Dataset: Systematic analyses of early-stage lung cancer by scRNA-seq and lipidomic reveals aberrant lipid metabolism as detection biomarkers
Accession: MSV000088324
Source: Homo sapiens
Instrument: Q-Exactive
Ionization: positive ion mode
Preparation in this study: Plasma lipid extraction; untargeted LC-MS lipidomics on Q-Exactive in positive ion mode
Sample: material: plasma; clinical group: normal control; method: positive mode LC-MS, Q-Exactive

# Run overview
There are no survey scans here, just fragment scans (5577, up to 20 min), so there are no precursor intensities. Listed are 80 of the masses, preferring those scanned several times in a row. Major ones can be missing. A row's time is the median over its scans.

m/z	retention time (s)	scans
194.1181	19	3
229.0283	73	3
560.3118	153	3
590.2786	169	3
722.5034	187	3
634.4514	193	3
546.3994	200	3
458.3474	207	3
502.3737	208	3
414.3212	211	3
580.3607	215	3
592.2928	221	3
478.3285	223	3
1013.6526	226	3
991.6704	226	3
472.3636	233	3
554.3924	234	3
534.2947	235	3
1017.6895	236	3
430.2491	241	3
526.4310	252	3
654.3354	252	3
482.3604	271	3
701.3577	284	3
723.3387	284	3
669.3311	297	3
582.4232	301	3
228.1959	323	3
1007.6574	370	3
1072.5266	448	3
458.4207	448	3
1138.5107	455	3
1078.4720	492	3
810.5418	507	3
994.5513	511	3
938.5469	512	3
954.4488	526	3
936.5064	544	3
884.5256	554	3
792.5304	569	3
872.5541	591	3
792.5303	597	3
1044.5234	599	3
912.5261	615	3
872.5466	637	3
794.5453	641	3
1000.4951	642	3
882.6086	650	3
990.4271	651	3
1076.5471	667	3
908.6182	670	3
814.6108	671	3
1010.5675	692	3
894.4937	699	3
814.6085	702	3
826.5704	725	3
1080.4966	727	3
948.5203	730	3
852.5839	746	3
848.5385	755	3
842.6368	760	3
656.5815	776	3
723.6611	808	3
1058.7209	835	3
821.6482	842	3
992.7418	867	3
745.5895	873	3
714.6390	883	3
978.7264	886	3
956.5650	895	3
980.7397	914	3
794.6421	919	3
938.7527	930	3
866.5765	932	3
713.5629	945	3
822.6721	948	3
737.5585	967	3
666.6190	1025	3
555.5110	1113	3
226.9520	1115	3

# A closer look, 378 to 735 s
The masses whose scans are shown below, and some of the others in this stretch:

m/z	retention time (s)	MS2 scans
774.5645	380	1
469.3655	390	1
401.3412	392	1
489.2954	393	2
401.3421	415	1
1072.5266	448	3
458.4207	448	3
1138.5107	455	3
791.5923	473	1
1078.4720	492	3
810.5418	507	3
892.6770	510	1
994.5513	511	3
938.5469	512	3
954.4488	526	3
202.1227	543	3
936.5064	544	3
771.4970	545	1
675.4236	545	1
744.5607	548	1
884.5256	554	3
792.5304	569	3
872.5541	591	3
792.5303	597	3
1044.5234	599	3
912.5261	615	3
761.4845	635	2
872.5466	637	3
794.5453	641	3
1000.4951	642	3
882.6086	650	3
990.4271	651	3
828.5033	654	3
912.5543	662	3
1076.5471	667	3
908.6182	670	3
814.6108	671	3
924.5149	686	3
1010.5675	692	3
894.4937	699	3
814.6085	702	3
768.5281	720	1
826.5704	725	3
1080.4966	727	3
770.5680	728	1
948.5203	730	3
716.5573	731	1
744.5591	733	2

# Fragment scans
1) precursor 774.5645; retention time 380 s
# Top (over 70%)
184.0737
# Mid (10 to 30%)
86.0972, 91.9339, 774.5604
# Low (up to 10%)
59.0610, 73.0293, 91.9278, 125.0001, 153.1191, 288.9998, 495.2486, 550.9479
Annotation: Likely the lipid PC 34:2;O (C42H80NO9P, [M+H]+).
Annotated peaks: 73.0293 C3H5O2+; 86.0972 C5H12N+; 125.0001 C2H6O4P+; 774.5604 C42H81NO9P+ precursor

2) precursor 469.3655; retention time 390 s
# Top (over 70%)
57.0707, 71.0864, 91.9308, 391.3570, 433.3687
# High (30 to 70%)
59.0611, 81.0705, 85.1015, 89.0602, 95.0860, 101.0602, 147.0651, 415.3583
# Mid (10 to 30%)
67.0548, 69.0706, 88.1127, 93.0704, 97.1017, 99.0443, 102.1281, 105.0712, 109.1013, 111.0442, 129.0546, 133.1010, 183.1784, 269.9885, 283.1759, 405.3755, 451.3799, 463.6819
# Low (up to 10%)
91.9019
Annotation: Tentative composition C31H49O3+. This spectrum alone may not be enough to confirm it.
Annotated peaks: 57.0707 C4H9+; 67.0548 C5H7+; 69.0706 C5H9+; 71.0864 C5H11+; 81.0705 C6H9+; 85.1015 C6H13+; 93.0704 C7H9+; 95.0860 C7H11+; 97.1017 C7H13+; 99.0443 C5H7O2+; 101.0602 C5H9O2+; 105.0712 C8H9+; 109.1013 C8H13+; 111.0442 C6H7O2+; 129.0546 C6H9O3+; 133.1010 C10H13+; 415.3583 C28H47O2+

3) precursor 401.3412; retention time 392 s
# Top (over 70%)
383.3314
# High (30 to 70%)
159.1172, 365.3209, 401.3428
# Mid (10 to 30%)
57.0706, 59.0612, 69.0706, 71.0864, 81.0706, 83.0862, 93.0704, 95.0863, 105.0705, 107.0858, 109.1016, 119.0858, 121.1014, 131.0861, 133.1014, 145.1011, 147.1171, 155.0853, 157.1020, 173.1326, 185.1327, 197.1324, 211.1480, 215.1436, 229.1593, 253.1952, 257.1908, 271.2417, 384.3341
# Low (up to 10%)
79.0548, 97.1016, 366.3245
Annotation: Composition C27H45O2+; not identified further.
Annotated peaks: 57.0706 C4H9+; 69.0706 C5H9+; 71.0864 C5H11+; 79.0548 C6H7+; 81.0706 C6H9+; 83.0862 C6H11+; 93.0704 C7H9+; 95.0863 C7H11+; 97.1016 C7H13+; 105.0705 C8H9+; 107.0858 C8H11+; 109.1016 C8H13+; 119.0858 C9H11+; 121.1014 C9H13+; 131.0861 C10H11+; 133.1014 C10H13+; 145.1011 C11H13+; 147.1171 C11H15+; 155.0853 C12H11+; 157.1020 C12H13+; 159.1172 C12H15+; 173.1326 C13H17+; 185.1327 C14H17+; 197.1324 C15H17+; 211.1480 C16H19+; 215.1436 C15H19O+; 229.1593 C16H21O+; 257.1908 C18H25O+; 271.2417 C20H31+; 365.3209 C27H41+; 383.3314 C27H43O+; 401.3428 C27H45O2+ precursor

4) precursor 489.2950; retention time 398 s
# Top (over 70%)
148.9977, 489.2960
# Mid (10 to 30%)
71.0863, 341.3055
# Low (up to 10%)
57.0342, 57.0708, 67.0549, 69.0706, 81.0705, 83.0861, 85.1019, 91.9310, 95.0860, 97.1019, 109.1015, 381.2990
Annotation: Likely formula C23H47O7P ([M+Na]+, ion C23H47NaO7P+). Likely class: Glycerophospholipids.
Possible structures for C23H47O7P [M+Na]+ (probability): 13% CCCCCCCCCCCCCCCCCC(=O)OCC(O)COP(=O)(OC)OC (in silico); 7% CCCCCCCCCCCCCCCCCC(=O)OCC(O)COP(=O)(O)OCC (in silico); 80% not listed
Annotated peaks: 57.0342 C3H5O+; 57.0708 C4H9+; 67.0549 C5H7+; 71.0863 C5H11+; 81.0705 C6H9+; 83.0861 C6H11+; 85.1019 C6H13+; 95.0860 C7H11+; 109.1015 C8H13+; 148.9977 C2H7NaO4P+; 341.3055 C21H41O3+; 489.2960 C23H47NaO7P+ precursor

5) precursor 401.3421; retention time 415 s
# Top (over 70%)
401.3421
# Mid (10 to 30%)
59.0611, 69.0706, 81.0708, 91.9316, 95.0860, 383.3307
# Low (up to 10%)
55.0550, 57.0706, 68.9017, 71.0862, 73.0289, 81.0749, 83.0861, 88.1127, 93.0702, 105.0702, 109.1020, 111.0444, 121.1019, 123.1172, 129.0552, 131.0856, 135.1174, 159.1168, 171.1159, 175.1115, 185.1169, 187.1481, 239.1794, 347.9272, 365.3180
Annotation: Likely formula C27H44O2 ([M+H]+, ion C27H45O2+).
Possible structures for C27H44O2 [M+H]+ (probability): 48% 7-Oxocholesterol, CC(C)CCCC(C)C1CCC2C3C(=O)C=C4CC(O)CCC4(C)C3CCC12C; 9% 7-Dehydrocholesterol 5,6-oxide, CC(C)CCCC(C)C1CCC2C3=CC4OC45CC(O)CCC5(C)C3CCC21C; 4% CC(C)CCCC(C)C1CCC2C3CCC45OC4CC(=O)CC5(C)C3CCC12C; 4% CC(C)CCCC(C)C1CCC2C3CCC4CC(=O)C(=O)CC4(C)C3CCC12C; 35% not listed
Annotated peaks: 55.0550 C4H7+; 57.0706 C4H9+; 69.0706 C5H9+; 71.0862 C5H11+; 73.0289 C3H5O2+; 81.0708 C6H9+; 83.0861 C6H11+; 93.0702 C7H9+; 95.0860 C7H11+; 105.0702 C8H9+; 109.1020 C8H13+; 111.0444 C6H7O2+; 121.1019 C9H13+; 123.1172 C9H15+; 131.0856 C10H11+; 135.1174 C10H15+; 159.1168 C12H15+; 175.1115 C12H15O+; 187.1481 C14H19+; 383.3307 C27H43O+; 401.3421 C27H45O2+ precursor

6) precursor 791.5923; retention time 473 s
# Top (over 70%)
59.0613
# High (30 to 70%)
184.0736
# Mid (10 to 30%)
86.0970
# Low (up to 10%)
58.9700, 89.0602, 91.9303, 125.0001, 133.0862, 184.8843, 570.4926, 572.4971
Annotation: Tentative composition C42H84N2O9P+. This ion alone may not settle the call.
Annotated peaks: 59.0613 C2H7N2+; 86.0970 C5H12N+

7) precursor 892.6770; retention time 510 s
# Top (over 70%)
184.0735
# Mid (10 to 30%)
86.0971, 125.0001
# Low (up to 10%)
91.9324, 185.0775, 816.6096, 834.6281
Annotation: Lipid: PC 44:5 (C52H94NO8P, [M+H]+). Only the total of carbons and double bonds is known.
Annotated peaks: 86.0971 C5H12N+; 125.0001 C2H6O4P+

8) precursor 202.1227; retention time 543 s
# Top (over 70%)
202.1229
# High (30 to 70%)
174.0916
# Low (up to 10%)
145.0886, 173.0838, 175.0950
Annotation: [M+H]+ of C13H15NO; best candidate, uncertain: 6-ethoxy-2,4-dimethylquinoline, CCOc1ccc2nc(C)cc(C)c2c1.
Possible structures for C13H15NO [M+H]+ (probability): 67% 6-ethoxy-2,4-dimethylquinoline, CCOc1ccc2nc(C)cc(C)c2c1; 33% not listed
Annotated peaks: 174.0916 C11H12NO+; 202.1229 C13H16NO+ precursor

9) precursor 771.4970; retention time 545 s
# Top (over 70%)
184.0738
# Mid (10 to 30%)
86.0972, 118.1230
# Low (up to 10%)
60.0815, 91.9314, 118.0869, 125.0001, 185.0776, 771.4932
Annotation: Low-mass fragments fit 118.1230 C6H16NO+, 118.0869 C5H12NO2+, 86.0972 C5H12N+. No confident formula. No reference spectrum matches.

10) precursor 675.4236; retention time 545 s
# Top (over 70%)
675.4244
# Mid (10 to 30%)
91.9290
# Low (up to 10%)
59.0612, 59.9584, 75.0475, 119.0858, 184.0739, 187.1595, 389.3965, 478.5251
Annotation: Low-mass fragments fit 119.0858 C9H11+, 59.0612 C2H7N2+. No confident formula. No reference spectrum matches.

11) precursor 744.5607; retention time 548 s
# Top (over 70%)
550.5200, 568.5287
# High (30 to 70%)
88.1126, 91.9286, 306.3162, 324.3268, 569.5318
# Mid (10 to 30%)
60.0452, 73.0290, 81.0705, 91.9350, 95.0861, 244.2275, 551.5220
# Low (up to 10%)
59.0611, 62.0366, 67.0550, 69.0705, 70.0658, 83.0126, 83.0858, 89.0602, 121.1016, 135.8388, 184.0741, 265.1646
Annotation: Composition C41H78NO10+; not identified further. Likely class: Sphingolipids.
Annotated peaks: 60.0452 C2H6NO+; 67.0550 C5H7+; 69.0705 C5H9+; 70.0658 C4H8N+; 73.0290 C3H5O2+; 81.0705 C6H9+; 83.0126 C4H3O2+; 83.0858 C6H11+; 88.1126 C5H14N+; 95.0861 C7H11+; 121.1016 C9H13+; 244.2275 C14H30NO2+; 265.1646 C12H25O6+; 306.3162 C21H40N+; 324.3268 C21H42NO+; 550.5200 C35H68NO3+; 568.5287 C35H70NO4+

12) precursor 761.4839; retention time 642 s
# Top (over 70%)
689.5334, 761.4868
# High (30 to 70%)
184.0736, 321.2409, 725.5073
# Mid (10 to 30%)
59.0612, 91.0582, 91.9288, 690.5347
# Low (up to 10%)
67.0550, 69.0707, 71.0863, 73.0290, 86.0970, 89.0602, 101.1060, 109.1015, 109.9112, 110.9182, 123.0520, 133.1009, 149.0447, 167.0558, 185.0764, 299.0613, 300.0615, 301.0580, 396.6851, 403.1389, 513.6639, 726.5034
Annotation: Losses from the precursor: HCl to 725.5073. Low-mass fragments fit 109.1015 C8H13+, 89.0602 C4H9O2+, 86.0970 C5H12N+, 73.0290 C3H5O2+, 71.0863 C5H11+, 69.0707 C5H9+, 67.0550 C5H7+, 59.0612 C2H7N2+. No confident formula. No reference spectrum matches.

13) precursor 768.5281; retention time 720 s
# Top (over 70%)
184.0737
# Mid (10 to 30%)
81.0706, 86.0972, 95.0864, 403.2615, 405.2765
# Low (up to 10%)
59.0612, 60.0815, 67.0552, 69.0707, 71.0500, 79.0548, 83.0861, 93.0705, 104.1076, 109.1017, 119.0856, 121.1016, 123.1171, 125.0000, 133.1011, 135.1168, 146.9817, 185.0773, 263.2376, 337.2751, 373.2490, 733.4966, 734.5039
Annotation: Low-mass fragments fit 109.1017 C8H13+, 95.0864 C7H11+, 93.0705 C7H9+, 86.0972 C5H12N+, 81.0706 C6H9+, 69.0707 C5H9+, 67.0552 C5H7+, 60.0815 C3H10N+. No confident formula. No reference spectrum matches.

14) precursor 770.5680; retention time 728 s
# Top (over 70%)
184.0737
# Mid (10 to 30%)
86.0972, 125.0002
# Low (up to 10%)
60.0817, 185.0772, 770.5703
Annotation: Composition C43H81NO8P+; not identified further. Likely class: Glycerophospholipids.
Annotated peaks: 86.0972 C5H12N+; 125.0002 C2H6O4P+; 770.5703 C43H81NO8P+ precursor

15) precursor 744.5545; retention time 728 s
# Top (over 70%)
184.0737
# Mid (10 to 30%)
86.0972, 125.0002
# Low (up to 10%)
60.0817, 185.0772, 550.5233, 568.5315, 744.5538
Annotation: Composition C41H79NO8P+; not identified further.
Annotated peaks: 86.0972 C5H12N+; 125.0002 C2H6O4P+; 744.5538 C41H79NO8P+ precursor

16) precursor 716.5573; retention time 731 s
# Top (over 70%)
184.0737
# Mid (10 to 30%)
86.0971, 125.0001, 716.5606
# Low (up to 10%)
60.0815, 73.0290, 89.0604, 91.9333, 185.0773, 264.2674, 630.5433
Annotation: Lipid: PC O-32:2 (C40H78NO7P, [M+H]+).
Annotated peaks: 73.0290 C3H5O2+; 86.0971 C5H12N+; 125.0001 C2H6O4P+; 716.5606 C40H79NO7P+ precursor

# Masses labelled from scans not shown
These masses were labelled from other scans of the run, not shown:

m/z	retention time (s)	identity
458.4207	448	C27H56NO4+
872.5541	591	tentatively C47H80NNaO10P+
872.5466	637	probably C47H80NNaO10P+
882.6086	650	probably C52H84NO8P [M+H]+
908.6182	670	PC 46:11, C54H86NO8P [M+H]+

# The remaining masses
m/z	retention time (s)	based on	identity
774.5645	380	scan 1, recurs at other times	likely PC 34:2;O, C42H80NO9P [M+H]+ (perhaps background, or a peak's tail)
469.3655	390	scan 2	tentatively C31H49O3+
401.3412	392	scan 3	C27H45O2+
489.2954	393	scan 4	probably C23H47O7P [M+Na]+
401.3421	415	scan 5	probably C27H44O2 [M+H]+
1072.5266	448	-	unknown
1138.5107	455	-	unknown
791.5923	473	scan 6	tentatively C42H84N2O9P+
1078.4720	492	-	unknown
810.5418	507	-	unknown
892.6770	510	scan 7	PC 44:5, C52H94NO8P [M+H]+
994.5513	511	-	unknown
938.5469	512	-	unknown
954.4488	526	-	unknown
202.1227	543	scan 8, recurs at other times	tentatively 6-ethoxy-2,4-dimethylquinoline, C13H15NO [M+H]+ (perhaps background, or a peak's tail)
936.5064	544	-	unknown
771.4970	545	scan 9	unknown
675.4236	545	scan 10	unknown
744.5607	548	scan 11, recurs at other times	C41H78NO10+ (perhaps background, or a peak's tail)
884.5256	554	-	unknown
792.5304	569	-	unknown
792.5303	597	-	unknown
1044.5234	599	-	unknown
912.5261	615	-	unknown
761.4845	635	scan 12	unknown
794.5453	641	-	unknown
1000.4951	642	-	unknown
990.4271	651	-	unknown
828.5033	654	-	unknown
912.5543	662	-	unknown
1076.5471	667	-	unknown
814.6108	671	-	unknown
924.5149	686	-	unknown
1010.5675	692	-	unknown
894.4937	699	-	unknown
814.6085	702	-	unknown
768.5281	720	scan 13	unknown
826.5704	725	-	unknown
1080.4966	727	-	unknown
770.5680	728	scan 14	C43H81NO8P+
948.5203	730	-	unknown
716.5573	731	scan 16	PC O-32:2, C40H78NO7P [M+H]+
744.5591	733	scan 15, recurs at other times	C41H79NO8P+ (perhaps background, or a peak's tail)